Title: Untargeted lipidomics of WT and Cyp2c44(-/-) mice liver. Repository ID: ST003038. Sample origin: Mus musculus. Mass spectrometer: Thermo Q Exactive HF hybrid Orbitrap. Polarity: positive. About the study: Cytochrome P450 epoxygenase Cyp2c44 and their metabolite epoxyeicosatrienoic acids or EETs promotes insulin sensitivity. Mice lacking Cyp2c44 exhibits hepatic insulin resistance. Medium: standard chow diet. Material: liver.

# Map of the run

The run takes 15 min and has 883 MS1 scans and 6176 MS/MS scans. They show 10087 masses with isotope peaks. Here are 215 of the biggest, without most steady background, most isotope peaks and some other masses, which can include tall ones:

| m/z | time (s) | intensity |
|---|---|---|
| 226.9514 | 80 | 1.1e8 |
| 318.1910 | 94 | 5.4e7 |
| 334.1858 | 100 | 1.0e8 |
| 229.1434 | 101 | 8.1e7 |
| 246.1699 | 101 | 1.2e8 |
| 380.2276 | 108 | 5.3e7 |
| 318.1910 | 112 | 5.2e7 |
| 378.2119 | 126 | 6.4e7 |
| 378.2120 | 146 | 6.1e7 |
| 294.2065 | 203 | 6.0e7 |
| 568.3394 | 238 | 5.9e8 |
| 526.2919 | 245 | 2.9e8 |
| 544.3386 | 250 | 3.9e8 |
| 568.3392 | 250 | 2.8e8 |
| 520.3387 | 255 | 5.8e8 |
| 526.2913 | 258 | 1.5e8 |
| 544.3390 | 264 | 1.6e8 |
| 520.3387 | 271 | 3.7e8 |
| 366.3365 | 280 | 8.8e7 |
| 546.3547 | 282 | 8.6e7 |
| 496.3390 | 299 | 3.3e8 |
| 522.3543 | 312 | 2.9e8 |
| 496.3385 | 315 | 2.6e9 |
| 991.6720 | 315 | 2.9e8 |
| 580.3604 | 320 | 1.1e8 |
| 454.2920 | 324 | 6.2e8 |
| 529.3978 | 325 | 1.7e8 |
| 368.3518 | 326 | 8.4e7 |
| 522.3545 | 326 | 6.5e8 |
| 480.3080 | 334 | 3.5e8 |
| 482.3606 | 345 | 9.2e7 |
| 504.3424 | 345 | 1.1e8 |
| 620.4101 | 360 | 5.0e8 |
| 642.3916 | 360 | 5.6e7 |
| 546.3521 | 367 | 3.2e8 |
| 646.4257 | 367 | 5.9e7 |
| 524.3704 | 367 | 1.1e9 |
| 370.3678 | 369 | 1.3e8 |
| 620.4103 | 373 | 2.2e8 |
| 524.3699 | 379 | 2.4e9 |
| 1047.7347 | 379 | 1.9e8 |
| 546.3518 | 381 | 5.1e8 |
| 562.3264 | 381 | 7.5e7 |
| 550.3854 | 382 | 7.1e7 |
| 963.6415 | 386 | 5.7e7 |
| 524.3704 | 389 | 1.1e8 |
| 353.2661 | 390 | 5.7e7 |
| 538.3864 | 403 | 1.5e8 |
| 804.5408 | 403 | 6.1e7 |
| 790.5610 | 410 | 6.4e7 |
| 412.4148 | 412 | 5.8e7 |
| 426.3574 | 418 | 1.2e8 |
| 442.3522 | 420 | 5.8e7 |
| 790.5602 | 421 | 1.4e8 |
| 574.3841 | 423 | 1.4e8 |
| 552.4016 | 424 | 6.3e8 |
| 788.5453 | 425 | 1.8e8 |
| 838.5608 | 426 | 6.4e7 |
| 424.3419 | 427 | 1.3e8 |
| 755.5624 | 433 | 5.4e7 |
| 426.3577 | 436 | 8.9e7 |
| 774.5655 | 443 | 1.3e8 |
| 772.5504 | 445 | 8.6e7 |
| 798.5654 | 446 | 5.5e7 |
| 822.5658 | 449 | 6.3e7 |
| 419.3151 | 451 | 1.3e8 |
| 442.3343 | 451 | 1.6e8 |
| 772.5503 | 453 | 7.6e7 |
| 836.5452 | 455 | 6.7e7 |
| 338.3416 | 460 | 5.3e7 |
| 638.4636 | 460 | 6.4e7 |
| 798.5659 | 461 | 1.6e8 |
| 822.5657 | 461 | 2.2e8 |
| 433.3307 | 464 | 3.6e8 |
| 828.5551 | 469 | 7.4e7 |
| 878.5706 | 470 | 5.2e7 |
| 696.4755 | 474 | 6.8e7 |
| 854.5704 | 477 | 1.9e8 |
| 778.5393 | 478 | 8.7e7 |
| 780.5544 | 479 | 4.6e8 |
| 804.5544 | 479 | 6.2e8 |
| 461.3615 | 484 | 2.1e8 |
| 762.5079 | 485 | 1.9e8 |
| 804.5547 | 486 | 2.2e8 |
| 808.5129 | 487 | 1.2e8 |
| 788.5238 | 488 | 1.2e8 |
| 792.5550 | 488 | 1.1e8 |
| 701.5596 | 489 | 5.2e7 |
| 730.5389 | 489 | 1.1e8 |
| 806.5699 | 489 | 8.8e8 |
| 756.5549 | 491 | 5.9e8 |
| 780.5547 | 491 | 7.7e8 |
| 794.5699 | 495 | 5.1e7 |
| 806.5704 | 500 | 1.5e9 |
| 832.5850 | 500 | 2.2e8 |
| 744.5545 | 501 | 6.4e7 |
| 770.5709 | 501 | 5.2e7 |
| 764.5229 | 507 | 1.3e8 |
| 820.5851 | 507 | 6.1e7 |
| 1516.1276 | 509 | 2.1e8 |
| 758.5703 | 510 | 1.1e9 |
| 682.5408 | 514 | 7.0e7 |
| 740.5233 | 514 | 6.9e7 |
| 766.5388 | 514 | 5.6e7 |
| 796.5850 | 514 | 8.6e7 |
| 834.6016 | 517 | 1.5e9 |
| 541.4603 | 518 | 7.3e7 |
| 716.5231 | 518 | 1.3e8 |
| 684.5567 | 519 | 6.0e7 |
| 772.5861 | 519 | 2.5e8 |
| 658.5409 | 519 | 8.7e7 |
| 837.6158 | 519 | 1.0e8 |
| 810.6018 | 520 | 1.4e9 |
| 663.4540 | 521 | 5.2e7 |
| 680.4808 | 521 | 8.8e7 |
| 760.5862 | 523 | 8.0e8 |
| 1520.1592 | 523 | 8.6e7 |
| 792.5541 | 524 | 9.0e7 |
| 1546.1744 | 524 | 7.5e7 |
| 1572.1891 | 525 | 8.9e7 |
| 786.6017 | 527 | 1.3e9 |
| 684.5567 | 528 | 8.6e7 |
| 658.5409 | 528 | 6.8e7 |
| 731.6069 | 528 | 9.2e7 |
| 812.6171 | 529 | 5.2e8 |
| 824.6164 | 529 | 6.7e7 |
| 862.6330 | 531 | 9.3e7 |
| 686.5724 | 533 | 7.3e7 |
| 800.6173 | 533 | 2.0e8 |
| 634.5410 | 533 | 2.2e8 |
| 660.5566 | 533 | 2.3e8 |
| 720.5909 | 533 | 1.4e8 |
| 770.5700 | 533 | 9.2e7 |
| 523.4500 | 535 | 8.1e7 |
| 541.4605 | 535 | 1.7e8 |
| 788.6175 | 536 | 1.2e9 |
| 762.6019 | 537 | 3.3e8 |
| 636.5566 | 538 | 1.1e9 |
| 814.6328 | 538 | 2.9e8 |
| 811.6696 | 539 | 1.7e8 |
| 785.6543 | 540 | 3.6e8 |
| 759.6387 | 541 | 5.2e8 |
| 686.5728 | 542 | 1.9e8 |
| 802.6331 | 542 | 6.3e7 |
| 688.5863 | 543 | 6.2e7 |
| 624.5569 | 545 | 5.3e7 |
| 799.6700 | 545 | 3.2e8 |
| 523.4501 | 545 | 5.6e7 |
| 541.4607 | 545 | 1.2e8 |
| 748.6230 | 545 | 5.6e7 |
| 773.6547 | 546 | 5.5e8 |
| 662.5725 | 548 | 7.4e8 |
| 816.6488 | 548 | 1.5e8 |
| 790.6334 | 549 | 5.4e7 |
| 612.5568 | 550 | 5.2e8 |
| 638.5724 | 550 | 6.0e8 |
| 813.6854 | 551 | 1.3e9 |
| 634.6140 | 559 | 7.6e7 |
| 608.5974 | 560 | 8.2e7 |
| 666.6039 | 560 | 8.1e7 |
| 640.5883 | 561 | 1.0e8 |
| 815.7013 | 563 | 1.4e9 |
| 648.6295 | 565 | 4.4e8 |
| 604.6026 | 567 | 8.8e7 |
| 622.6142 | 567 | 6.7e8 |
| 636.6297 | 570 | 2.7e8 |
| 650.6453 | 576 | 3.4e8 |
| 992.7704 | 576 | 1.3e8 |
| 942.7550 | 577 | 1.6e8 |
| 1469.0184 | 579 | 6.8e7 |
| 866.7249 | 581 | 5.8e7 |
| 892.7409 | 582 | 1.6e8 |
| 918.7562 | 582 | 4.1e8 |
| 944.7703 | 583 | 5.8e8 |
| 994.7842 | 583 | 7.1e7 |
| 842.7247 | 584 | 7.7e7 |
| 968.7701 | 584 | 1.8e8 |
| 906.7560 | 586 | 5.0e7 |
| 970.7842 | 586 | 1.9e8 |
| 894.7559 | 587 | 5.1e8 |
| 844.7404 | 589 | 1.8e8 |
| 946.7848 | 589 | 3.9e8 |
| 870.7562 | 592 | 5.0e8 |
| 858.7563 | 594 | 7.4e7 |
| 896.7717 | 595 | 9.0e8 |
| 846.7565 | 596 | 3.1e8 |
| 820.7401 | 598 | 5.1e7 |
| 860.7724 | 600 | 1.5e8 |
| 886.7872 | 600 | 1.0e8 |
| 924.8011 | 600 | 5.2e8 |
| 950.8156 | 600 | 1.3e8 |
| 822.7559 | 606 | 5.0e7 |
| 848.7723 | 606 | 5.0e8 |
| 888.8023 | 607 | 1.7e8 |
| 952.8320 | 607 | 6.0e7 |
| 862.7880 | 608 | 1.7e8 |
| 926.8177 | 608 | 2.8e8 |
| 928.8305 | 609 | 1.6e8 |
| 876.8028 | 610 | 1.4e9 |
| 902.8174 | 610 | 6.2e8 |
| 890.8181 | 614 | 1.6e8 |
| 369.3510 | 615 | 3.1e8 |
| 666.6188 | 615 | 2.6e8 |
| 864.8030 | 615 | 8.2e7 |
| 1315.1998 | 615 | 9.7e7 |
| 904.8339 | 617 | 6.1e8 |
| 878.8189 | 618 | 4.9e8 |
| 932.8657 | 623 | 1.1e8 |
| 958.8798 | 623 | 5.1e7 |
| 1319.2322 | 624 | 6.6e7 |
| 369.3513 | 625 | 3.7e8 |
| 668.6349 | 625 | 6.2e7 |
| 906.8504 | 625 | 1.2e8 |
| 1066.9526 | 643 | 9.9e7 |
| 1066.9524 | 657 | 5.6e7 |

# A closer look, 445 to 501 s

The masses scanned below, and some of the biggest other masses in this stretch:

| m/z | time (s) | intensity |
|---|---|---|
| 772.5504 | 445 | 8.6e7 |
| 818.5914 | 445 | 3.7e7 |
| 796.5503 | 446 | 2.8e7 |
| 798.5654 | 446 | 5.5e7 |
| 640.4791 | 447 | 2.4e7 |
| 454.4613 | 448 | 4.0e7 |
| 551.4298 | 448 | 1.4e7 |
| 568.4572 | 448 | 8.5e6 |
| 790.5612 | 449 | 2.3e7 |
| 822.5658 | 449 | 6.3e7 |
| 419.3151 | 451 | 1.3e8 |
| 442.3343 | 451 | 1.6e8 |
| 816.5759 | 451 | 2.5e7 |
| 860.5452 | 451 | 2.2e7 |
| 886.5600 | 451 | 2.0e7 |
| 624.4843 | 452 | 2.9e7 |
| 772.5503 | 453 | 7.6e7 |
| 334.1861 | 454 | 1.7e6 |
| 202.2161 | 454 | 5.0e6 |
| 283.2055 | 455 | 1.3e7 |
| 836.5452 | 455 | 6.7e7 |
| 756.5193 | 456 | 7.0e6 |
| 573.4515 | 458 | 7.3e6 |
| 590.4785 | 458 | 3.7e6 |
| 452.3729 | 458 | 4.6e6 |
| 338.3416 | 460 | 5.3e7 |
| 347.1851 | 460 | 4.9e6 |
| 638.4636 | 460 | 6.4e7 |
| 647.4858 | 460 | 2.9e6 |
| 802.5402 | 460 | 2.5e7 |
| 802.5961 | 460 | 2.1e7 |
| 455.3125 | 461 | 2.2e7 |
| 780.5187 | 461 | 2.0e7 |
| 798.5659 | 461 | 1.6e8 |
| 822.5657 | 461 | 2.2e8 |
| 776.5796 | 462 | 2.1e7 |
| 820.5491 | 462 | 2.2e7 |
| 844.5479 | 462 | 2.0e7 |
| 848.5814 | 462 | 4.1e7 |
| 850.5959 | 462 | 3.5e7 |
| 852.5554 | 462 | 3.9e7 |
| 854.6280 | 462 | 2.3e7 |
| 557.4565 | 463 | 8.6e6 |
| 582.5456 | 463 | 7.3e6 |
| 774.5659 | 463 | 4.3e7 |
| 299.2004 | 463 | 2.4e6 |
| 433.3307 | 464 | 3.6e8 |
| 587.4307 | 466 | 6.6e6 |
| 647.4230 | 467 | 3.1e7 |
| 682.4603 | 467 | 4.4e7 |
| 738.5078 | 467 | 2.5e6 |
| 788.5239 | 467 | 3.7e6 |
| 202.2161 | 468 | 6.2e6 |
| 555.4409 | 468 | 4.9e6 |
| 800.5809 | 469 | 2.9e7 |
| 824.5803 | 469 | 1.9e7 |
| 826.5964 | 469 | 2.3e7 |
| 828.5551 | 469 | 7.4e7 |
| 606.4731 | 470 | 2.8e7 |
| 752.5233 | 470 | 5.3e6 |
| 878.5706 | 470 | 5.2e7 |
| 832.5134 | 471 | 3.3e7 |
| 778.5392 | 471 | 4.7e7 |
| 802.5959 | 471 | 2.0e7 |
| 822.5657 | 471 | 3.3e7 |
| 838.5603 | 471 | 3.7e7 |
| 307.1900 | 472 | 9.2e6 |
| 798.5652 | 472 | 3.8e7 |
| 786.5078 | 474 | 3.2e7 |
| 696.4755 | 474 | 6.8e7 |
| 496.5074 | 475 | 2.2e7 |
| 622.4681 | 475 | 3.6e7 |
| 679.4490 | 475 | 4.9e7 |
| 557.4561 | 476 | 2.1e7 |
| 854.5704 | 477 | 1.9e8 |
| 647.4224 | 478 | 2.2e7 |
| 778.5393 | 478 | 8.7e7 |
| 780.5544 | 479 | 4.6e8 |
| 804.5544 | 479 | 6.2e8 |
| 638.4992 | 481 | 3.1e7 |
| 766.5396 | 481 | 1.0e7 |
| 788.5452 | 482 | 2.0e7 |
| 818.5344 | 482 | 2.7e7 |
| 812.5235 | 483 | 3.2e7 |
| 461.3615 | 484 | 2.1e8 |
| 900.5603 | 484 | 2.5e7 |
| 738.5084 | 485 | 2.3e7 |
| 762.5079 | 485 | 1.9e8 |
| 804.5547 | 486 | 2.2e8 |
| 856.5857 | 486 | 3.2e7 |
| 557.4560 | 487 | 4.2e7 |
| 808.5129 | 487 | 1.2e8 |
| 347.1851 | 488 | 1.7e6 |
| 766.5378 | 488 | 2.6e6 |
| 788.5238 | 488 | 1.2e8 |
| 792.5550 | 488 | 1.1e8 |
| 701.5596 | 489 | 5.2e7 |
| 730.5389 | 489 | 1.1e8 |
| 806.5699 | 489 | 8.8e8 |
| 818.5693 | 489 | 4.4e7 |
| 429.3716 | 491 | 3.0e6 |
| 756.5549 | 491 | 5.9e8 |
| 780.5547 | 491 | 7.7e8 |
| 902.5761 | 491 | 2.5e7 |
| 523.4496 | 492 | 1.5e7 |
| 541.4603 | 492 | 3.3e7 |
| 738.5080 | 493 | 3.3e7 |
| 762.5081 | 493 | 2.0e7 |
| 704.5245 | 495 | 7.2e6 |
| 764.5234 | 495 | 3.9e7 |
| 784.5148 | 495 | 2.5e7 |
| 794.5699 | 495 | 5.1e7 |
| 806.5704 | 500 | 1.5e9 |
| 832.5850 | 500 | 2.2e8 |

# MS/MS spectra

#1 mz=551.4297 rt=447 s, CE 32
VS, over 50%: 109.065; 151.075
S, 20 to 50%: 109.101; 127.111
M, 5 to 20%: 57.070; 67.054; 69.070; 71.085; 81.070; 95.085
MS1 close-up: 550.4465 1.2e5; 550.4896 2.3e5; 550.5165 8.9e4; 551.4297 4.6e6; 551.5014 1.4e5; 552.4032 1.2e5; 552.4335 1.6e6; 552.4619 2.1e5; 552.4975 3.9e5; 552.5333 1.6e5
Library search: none. Ranked ion formulas (unconfirmed): C33H59O6+ 0.81. Small ions: 109.101 C8H13+, 95.085 C7H11+, 81.070 C6H9+, 71.085 C5H11+, 57.070 C4H9+.

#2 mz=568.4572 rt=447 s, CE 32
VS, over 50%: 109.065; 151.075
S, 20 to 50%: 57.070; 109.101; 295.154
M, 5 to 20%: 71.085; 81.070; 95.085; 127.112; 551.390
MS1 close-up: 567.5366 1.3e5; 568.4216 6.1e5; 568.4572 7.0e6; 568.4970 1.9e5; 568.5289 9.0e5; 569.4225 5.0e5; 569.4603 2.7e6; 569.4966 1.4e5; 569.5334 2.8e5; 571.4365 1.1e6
Best ion formula, uncertain: C33H62NO6+.

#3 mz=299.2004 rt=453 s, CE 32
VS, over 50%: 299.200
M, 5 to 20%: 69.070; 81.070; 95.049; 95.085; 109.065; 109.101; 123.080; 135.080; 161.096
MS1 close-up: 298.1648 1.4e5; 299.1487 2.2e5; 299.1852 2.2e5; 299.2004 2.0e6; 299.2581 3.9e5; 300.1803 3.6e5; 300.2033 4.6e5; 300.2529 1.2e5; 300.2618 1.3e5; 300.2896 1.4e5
Ion formula C20H27O2+; adduct and structure open.

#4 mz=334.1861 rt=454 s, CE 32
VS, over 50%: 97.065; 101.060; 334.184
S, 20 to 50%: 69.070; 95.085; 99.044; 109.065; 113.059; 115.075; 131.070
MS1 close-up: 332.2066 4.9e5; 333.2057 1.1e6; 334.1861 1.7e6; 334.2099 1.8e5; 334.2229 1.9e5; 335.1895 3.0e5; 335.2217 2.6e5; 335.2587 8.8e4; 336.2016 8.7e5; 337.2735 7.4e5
Likely formula C15H24O7 ([M+NH4]+, ion C15H28NO7+).

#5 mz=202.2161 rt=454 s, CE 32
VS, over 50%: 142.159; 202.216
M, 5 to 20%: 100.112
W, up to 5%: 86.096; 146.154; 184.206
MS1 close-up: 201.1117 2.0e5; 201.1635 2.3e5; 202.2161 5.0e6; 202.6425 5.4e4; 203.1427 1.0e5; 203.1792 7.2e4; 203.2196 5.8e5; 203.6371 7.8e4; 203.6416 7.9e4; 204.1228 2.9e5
Fragments: 184.206 C12H26N+, 142.159 C9H20N+, 100.112 C6H14N+. Likely formula C12H27NO ([M+H]+, ion C12H28NO+).
Candidates for C12H27NO [M+H]+, with the chance of each: 4-(dibutylamino)butan-2-ol, CCCCN(CCCC)CCC(C)O (in silico) 0.16; none of these 0.84

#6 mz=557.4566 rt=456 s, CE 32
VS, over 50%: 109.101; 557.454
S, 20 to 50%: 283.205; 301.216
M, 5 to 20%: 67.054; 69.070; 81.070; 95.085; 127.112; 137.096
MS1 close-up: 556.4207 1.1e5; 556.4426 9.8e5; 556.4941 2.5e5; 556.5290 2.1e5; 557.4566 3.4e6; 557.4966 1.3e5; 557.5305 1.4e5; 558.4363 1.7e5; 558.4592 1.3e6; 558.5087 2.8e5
Ion formula C36H61O4+; adduct and structure open.

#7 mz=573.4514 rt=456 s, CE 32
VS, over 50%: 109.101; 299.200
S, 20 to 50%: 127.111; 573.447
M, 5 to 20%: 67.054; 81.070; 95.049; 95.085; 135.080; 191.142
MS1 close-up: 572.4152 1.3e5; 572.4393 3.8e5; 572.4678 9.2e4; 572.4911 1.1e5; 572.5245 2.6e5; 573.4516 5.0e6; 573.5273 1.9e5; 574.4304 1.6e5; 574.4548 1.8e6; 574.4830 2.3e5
Ion formula C36H61O5+; adduct and structure open.

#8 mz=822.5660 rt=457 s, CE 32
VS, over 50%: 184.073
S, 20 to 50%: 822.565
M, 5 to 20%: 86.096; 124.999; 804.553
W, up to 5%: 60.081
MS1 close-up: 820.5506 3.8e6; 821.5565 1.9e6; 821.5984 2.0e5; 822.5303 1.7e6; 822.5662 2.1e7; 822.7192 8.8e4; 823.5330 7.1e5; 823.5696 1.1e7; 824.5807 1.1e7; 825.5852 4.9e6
Fragment formulas: 804.553 C46H79NO8P+, 184.073 C5H15NO4P+, 124.999 C2H6O4P+, 86.096 C5H12N+, 60.081 C3H10N+. Likely formula C46H80NO9P ([M+H]+, ion C46H81NO9P+). Class: Glycerophospholipids.

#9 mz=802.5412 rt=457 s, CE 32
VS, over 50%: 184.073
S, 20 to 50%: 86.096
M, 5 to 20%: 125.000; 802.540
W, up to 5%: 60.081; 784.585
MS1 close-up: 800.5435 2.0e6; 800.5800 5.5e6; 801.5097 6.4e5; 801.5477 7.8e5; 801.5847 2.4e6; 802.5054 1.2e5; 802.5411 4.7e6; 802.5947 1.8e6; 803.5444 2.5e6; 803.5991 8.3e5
Lipid: PC 38:8 (C46H76NO8P, [M+H]+).

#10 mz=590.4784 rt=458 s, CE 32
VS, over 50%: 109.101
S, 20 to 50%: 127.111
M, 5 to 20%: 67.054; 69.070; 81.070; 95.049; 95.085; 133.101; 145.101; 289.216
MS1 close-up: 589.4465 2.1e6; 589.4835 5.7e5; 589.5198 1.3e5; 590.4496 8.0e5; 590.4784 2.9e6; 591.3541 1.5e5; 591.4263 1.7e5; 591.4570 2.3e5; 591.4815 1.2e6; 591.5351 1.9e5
Likely formula C36H60O5 ([M+NH4]+, ion C36H64NO5+).

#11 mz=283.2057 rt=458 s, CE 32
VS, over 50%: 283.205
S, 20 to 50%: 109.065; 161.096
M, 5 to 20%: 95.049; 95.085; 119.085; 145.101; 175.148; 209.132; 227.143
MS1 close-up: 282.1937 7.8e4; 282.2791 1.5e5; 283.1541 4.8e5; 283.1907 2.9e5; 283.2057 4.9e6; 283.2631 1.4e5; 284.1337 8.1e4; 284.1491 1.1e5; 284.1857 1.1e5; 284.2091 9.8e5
Ion formula C20H27O+; adduct and structure open.

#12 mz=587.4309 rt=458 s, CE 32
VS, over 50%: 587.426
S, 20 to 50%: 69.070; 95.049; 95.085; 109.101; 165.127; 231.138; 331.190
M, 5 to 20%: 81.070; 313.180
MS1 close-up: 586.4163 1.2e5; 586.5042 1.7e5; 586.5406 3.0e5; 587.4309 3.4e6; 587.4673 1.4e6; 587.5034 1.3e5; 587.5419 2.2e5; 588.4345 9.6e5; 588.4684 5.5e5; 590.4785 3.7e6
Ion formula C36H59O6+; adduct and structure open.

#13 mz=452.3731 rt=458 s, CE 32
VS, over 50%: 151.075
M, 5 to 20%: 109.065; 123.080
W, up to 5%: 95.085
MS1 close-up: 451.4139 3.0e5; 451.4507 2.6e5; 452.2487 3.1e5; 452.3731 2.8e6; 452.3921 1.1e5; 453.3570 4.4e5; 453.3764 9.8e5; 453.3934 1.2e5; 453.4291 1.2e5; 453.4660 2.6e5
Level 3: related to FA 18:1;O amide of 3-methoxytyramine, with +H4 (+4.0313 Da). 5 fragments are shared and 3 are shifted. That gives C27H49NO4 ([M+H]+). Treat the relationship as a lead only.

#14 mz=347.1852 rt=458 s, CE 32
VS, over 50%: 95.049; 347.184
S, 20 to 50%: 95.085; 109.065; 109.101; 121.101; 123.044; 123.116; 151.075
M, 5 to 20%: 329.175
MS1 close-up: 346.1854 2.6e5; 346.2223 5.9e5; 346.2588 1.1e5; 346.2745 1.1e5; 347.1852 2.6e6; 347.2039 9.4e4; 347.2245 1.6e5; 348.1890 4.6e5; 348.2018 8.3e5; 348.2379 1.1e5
Ion formula C20H27O5+; adduct and structure open.

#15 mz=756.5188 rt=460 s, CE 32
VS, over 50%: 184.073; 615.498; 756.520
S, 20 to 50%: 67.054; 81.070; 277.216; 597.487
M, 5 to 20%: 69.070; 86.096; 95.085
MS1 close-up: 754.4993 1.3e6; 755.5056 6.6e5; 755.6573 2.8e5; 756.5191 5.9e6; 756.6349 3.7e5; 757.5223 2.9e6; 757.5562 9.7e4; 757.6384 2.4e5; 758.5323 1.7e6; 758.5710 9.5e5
Ion formula C41H75NO9P+; adduct and structure open. This ion alone may not settle the call.

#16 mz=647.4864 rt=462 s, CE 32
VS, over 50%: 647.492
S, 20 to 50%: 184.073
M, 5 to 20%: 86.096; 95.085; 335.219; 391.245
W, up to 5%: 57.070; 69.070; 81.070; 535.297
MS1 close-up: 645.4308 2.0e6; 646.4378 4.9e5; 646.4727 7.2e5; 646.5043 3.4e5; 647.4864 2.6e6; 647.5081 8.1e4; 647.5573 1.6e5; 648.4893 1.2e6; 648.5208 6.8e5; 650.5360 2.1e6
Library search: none. No formula scored well. Small ions: 95.085 C7H11+, 86.096 C5H12N+, 81.070 C6H9+, 69.070 C5H9+, 57.070 C4H9+.

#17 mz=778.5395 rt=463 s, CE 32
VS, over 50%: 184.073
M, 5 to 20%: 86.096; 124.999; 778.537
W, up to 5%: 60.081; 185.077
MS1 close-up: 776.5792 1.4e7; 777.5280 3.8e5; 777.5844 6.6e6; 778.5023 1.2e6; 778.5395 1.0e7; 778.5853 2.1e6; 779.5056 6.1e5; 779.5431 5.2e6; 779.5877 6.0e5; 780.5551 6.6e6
Level 3: PC 36:6 | C44H76NO8P | [M+H]+. Only the total of carbons and double bonds is known.

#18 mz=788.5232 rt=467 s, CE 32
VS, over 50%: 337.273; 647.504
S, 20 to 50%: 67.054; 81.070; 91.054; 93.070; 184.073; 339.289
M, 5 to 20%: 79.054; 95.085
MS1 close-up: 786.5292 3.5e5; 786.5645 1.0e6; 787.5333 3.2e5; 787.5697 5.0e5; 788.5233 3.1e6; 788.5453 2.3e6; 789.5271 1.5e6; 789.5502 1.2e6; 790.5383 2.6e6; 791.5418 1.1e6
Ion formula C45H75NO8P+; adduct and structure open. Class: Glycerophospholipids.

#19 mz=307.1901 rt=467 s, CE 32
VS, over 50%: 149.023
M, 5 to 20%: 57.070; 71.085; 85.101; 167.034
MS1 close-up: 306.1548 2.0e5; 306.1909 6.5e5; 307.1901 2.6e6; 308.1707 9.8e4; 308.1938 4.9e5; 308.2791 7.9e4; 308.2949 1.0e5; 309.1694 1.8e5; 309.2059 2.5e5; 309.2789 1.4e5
Ion formula C18H27O4+; adduct and structure open. Class: Benzene and substituted derivatives.

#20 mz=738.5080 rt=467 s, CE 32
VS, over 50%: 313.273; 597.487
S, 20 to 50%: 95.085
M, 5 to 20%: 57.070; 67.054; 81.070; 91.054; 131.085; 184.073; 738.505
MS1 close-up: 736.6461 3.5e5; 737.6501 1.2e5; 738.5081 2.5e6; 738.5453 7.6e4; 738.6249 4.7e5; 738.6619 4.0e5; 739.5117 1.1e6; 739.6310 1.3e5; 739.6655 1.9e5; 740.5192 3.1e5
Ion formula C41H73NO8P+; adduct and structure open. Class: Glycerophospholipids.

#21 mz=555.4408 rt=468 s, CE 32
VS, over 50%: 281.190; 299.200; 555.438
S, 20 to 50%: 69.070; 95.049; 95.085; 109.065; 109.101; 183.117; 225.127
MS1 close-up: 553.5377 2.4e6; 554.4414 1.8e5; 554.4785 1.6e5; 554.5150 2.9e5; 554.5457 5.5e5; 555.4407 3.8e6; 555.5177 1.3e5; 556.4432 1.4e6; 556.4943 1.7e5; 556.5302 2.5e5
Ion formula C36H59O4+; adduct and structure open.

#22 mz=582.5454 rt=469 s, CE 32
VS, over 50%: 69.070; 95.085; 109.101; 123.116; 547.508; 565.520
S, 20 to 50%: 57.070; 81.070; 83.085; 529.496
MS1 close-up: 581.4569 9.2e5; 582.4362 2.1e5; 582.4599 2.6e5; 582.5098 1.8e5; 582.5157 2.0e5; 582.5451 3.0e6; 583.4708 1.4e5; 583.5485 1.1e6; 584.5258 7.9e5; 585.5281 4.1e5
Ion formula C36H72NO4+; adduct and structure open.

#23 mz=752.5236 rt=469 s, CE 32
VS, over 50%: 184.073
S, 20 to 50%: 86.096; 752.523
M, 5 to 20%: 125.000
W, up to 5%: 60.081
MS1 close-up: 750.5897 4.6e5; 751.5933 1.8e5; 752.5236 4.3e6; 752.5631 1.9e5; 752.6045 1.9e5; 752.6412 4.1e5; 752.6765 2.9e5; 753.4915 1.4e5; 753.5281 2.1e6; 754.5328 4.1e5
Lipid: PC 34:5 (C42H74NO8P, [M+H]+).

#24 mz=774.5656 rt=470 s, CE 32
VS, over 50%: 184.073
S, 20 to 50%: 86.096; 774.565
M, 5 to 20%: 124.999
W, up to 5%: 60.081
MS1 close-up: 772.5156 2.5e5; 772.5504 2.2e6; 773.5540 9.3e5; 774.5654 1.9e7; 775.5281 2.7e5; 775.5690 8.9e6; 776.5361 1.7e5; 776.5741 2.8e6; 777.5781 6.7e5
Ion formula C42H81NO9P+; adduct and structure open. Class: Glycerophospholipids.

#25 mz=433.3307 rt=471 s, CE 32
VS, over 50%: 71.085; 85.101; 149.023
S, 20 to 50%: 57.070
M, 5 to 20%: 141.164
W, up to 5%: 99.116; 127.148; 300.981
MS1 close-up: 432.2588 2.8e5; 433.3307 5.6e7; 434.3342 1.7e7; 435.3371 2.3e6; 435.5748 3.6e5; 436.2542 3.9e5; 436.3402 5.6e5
Ion formula C27H45O4+; adduct and structure open. Class: Benzene and substituted derivatives.

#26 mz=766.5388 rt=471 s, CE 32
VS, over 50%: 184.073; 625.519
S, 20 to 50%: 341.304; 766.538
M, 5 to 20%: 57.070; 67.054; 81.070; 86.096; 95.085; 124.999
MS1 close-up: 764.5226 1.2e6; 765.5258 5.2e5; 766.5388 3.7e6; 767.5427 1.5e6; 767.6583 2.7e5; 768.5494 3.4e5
Assigned product ions: 341.304 C21H41O3+, 184.073 C5H15NO4P+, 124.999 C2H6O4P+, 86.096 C5H12N+. Ion formula C43H77NO8P+; adduct and structure open. Class: Glycerophospholipids.

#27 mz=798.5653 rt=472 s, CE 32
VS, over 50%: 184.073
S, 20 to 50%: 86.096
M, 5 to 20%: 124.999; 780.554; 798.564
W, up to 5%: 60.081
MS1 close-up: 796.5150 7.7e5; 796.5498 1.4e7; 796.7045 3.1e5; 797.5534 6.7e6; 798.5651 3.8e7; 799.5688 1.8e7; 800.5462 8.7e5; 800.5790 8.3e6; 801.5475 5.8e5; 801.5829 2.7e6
[M+H]+ of PC 36:4;O, C44H80NO9P.

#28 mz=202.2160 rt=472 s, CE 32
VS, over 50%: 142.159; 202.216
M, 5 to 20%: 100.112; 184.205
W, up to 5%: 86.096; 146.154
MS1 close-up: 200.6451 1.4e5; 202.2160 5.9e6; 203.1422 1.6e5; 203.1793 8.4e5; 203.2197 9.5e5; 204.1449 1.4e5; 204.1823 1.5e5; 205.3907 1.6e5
Fragment formulas: 184.205 C12H26N+, 142.159 C9H20N+, 100.112 C6H14N+. Likely formula C12H27NO ([M+H]+, ion C12H28NO+).
Candidates for C12H27NO [M+H]+, with the chance of each: 4-(dibutylamino)butan-2-ol, CCCCN(CCCC)CCC(C)O (in silico) 0.16; none of these 0.84

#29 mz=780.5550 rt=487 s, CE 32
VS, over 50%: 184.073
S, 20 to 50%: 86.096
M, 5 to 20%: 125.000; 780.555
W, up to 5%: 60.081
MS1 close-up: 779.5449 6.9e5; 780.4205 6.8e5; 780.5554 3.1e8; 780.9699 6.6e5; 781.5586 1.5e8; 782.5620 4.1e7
Fragments: 184.073 C5H15NO4P+, 125.000 C2H6O4P+, 86.096 C5H12N+, 60.081 C3H10N+. phosphatidylcholine; PC 36:5; C44H78NO8P; [M+H]+.

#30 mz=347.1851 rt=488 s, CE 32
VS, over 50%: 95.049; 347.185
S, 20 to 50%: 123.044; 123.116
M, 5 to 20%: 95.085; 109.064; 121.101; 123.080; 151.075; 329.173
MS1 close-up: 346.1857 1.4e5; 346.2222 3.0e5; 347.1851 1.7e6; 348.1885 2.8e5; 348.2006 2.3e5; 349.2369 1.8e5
Ion formula C20H27O5+; adduct and structure open.

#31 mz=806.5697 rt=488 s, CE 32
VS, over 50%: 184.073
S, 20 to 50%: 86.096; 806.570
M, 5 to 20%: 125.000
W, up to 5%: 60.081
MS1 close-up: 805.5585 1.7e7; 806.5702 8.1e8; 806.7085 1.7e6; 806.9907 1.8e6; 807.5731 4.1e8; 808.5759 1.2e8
Level 3: PC 38:6 | C46H80NO8P | [M+H]+.

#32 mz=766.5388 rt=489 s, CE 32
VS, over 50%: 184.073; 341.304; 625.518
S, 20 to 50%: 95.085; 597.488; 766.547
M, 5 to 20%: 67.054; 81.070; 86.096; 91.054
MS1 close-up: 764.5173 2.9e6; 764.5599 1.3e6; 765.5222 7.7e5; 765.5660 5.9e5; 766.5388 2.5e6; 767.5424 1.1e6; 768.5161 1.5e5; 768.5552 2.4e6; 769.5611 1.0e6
Peaks explained: 341.304 C21H41O3+, 184.073 C5H15NO4P+, 95.085 C7H11+, 86.096 C5H12N+. Ion formula C43H77NO8P+; adduct and structure open. Class: Glycerophospholipids.

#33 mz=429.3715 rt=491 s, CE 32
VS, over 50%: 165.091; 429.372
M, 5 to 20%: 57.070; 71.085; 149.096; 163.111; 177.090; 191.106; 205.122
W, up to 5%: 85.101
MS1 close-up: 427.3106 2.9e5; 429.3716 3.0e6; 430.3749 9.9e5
Fragment formulas: 165.091 C10H13O2+, 163.111 C11H15O+, 71.085 C5H11+, 57.070 C4H9+. Ion formula C29H49O2+; adduct and structure open. Class: Prenol lipids.
Candidates, with the chance of each: Cc1c(C)c2c(c(C)c1O)C=CC(C)(CCCC(C)CCCC(C)CCCC(C)C)O2 as [M+H]+ 0.12; Tocopherylquinone, CC1=C(C)C(=O)C(CCC(C)(O)CCCC(C)CCCC(C)CCCC(C)C)=C(C)C1=O as [M+H-H2O]+ 0.09; Cc1c(C)c2c(c(C)c1O)CCC(C)(CCCC(C)CCCC(C)CCCC(C)(C)O)O2 as [M+H-H2O]+ 0.04; 13-hydroxy-alpha-tocopherol, Cc1c(C)c2c(c(C)c1O)CCC(C)(CCCC(C)CCCC(C)CCCC(C)CO)O2 as [M+H-H2O]+ 0.03; none of these 0.72

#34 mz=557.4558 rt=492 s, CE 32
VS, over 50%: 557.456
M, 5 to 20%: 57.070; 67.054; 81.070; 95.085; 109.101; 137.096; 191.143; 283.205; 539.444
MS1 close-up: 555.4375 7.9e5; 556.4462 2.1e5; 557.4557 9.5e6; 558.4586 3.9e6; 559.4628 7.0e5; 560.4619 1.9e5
Assigned product ions: 191.143 C13H19O+, 137.096 C9H13O+, 109.101 C8H13+, 95.085 C7H11+. Ion formula C36H61O4+; adduct and structure open. Class: Prenol lipids.

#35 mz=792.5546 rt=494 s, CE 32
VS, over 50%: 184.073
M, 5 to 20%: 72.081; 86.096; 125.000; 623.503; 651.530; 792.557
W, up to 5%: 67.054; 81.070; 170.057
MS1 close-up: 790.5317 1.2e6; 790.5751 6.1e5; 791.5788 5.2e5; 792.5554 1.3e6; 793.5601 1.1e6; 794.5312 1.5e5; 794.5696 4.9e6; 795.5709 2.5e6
Ion formula C45H79NO8P+; adduct and structure open. Class: Glycerophospholipids.

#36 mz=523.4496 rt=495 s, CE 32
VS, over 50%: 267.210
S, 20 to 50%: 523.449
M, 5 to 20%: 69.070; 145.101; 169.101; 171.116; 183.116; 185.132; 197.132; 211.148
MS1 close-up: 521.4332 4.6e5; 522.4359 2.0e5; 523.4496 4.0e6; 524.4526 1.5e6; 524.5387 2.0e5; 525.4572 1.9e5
Ion formula C36H59O2+; adduct and structure open.
Candidates, with the chance of each: CCCCCCCCCCCCCCCC(=O)OCC=C(C)C=CC=C(C)C#CC1=C(C)CCCC1(C)C as [M+H]+ (in silico) 0.07; CCCCCCCCCCCCCCCC(=O)OCC=C(C)C(O)C#CC(C)=CCC1=C(C)CCCC1(C)C as [M+H-H2O]+ 0.03; none of these 0.90

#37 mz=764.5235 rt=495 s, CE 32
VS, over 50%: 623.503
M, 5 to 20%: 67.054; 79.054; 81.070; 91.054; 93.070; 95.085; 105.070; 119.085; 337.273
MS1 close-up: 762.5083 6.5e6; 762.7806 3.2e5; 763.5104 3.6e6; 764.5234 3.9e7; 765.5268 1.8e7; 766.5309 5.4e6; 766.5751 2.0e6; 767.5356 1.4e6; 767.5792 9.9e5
Assigned ions: 337.273 C21H37O3+, 95.085 C7H11+, 91.054 C7H7+, 81.070 C6H9+, 79.054 C6H7+, 67.054 C5H7+. [M+H]+ of PE 38:6, C43H74NO8P (rule-based lipid annotation).

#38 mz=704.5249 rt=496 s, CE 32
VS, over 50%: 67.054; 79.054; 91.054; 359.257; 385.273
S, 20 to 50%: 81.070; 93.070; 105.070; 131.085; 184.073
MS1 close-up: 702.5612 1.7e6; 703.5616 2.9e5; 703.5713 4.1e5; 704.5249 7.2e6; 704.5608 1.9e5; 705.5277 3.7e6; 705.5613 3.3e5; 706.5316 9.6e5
[M+NH4]+ of DG 20:5_22:6, C45H66O5 (rule-based lipid annotation).

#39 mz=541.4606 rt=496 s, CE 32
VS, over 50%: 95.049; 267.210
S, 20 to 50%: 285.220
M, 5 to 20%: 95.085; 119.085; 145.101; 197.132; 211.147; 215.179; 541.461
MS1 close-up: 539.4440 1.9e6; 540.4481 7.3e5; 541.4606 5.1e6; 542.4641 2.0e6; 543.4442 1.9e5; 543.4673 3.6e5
Ion formula C36H61O3+; adduct and structure open.
Candidates for C36H60O3 [M+H]+, with the chance of each: CCCCCCCCCCCCCCCC(=O)OCC=C(C)C=CC=C(C)C=CC12OC1(C)CCCC2(C)C 0.16; none of these 0.84

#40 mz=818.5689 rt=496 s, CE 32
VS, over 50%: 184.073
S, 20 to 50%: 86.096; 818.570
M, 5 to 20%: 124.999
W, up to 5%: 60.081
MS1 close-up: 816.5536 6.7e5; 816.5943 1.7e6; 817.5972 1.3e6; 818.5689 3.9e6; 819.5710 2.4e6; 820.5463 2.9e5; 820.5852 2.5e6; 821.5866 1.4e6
Ion formula C47H81NO8P+; adduct and structure open. Class: Glycerophospholipids.

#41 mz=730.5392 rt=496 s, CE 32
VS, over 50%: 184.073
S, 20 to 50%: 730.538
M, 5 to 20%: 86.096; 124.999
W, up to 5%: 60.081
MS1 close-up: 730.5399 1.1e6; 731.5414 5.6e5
Peaks explained: 184.073 C5H15NO4P+, 124.999 C2H6O4P+, 86.096 C5H12N+. [M+H]+ of PC 32:2, C40H76NO8P (rule-based lipid annotation).

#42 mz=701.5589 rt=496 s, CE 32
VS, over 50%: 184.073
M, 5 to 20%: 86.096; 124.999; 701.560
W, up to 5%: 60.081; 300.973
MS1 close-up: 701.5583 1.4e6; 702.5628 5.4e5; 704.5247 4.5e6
sphingomyelin; SM 34:2;O2; C39H77N2O6P; [M+H]+. Only the total of carbons and double bonds is known.

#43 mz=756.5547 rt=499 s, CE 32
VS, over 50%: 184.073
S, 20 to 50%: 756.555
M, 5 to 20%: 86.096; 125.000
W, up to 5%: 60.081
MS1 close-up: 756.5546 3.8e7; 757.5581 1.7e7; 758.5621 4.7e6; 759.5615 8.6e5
Assigned ions: 184.073 C5H15NO4P+, 86.096 C5H12N+. Lipid: PC 34:3 (C42H78NO8P, [M+H]+). Sum composition; the individual chains are not resolved.

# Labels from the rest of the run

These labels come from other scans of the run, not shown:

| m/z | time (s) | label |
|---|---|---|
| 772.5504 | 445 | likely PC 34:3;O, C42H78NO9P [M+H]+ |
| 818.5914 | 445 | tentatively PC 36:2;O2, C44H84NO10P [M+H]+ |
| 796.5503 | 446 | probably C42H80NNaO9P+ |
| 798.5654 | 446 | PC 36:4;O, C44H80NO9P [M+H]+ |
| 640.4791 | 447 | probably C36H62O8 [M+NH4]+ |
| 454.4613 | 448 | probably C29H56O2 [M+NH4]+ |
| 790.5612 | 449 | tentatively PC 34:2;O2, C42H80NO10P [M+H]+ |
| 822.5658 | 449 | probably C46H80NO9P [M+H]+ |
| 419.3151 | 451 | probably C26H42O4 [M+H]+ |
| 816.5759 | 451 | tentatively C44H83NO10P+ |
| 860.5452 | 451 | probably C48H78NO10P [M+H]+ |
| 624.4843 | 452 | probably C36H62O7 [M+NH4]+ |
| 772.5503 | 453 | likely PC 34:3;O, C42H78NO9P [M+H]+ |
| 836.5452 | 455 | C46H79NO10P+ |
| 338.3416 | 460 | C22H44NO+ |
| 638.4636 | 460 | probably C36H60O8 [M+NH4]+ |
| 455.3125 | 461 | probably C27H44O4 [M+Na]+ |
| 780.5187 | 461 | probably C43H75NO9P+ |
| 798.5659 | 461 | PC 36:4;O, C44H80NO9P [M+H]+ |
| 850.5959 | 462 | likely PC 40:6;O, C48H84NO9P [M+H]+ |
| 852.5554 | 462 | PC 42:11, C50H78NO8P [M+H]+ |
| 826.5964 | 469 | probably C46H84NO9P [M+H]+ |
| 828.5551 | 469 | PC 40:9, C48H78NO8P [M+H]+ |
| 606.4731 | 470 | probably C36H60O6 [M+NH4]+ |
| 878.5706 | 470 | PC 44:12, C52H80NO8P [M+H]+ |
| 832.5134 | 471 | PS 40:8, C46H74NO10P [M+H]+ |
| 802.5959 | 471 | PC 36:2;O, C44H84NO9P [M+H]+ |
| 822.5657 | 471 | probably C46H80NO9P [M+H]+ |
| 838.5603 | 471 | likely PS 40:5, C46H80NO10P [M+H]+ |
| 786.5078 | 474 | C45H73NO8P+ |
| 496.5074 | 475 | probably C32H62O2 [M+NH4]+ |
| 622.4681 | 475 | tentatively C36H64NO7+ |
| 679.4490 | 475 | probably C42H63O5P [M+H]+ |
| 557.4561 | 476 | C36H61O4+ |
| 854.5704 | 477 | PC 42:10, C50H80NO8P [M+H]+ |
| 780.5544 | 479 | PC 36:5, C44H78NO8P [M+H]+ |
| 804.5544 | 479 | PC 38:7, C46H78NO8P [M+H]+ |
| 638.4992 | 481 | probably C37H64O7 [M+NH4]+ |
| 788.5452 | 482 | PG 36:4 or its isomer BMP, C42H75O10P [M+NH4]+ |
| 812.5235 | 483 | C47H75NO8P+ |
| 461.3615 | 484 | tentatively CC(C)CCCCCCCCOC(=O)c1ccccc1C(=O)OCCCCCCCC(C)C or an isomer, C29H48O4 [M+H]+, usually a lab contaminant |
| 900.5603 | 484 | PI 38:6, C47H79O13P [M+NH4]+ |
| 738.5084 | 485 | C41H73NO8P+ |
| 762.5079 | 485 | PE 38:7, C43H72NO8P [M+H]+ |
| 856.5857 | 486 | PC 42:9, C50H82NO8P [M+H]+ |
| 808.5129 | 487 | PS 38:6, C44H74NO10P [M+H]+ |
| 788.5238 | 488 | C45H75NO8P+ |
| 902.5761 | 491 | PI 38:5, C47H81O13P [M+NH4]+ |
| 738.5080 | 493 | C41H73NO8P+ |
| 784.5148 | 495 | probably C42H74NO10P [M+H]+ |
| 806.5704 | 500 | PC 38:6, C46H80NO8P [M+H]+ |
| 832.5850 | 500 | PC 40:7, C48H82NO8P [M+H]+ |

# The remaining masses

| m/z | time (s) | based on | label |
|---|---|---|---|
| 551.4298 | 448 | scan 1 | unknown |
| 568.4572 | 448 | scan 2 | tentatively C33H62NO6+ |
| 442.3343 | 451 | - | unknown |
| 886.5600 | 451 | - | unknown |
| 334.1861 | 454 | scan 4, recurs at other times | probably C15H24O7 [M+NH4]+ (perhaps background, or a peak's tail) |
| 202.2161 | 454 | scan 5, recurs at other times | probably C12H27NO [M+H]+ (perhaps background, or a peak's tail) |
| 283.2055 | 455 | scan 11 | C20H27O+ |
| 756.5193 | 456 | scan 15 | probably C41H75NO9P+ |
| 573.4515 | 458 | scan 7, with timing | probably [M+H]+ of the molecule that gives 590.4785 (C36H60O5) |
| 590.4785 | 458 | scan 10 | probably C36H60O5 [M+NH4]+ |
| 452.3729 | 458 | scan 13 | probably C27H49NO4 [M+H]+ |
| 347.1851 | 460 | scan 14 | C20H27O5+ |
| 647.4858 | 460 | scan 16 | unknown |
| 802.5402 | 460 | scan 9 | PC 38:8, C46H76NO8P [M+H]+ |
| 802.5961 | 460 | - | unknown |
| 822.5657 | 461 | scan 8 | probably C46H80NO9P [M+H]+ |
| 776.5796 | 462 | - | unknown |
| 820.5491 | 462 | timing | probably [M+Na]+ of the molecule that gives 798.5659 (PC 36:4;O) |
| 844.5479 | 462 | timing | probably [M+Na]+ of the molecule that gives 822.5657 (C46H80NO9P) |
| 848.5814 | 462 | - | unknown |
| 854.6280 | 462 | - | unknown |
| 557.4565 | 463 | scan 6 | C36H61O4+ |
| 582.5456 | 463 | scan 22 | C36H72NO4+ |
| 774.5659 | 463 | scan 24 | C42H81NO9P+ |
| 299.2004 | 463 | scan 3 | C20H27O2+ |
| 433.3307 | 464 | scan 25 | C27H45O4+ |
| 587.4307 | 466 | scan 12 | C36H59O6+ |
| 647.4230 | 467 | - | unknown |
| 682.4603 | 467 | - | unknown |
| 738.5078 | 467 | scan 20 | C41H73NO8P+ |
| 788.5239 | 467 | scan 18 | C45H75NO8P+ |
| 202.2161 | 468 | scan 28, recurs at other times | probably C12H27NO [M+H]+ (perhaps background, or a peak's tail) |
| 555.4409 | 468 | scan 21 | C36H59O4+ |
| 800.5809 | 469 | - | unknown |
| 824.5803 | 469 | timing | probably [M+Na]+ of the molecule that gives 802.5959 (PC 36:2;O) |
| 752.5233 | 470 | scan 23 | PC 34:5, C42H74NO8P [M+H]+ |
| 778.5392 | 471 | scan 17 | PC 36:6, C44H76NO8P [M+H]+ |
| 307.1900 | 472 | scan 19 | C18H27O4+ |
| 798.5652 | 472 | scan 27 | PC 36:4;O, C44H80NO9P [M+H]+ |
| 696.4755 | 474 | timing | probably [M+NH4]+ of the molecule that gives 679.4490 (C42H63O5P) |
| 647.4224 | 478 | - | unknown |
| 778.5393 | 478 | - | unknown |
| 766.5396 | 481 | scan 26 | C43H77NO8P+ |
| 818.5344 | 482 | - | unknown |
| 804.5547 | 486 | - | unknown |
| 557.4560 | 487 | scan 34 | C36H61O4+ |
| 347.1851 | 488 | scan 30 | C20H27O5+ |
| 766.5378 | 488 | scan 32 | C43H77NO8P+ |
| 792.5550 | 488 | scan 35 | C45H79NO8P+ |
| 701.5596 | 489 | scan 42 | SM 34:2;O2, C39H77N2O6P [M+H]+ |
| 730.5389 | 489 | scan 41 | PC 32:2, C40H76NO8P [M+H]+ |
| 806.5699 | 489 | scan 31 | PC 38:6, C46H80NO8P [M+H]+ |
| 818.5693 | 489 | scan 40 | C47H81NO8P+ |
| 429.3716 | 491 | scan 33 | C29H49O2+ |
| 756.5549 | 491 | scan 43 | PC 34:3, C42H78NO8P [M+H]+ |
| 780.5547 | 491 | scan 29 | PC 36:5, C44H78NO8P [M+H]+ |
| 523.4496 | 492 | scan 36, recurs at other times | C36H59O2+ (perhaps background, or a peak's tail) |
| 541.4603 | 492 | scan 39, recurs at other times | C36H61O3+ (perhaps background, or a peak's tail) |
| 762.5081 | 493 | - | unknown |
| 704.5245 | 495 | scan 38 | DG 20:5_22:6, C45H66O5 [M+NH4]+ |
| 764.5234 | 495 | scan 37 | PE 38:6, C43H74NO8P [M+H]+ |
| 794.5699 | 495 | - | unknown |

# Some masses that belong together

- At 458 s, 2 masses probably come from one molecule, C36H60O5: 590.4785 [M+NH4]+ and 573.4515 [M+H]+.
- At 461 s, 2 masses probably come from one molecule, PC 36:4;O (C44H80NO9P): 798.5659 [M+H]+ and 820.5491 [M+Na]+.
- At 461 s, 2 masses probably come from one molecule, C46H80NO9P: 822.5657 [M+H]+ and 844.5479 [M+Na]+.
- At 471 s, 2 masses probably come from one molecule, PC 36:2;O (C44H84NO9P): 802.5959 [M+H]+ and 824.5803 [M+Na]+.
- At 475 s, 2 masses probably come from one molecule, C42H63O5P: 679.4490 [M+H]+ and 696.4755 [M+NH4]+.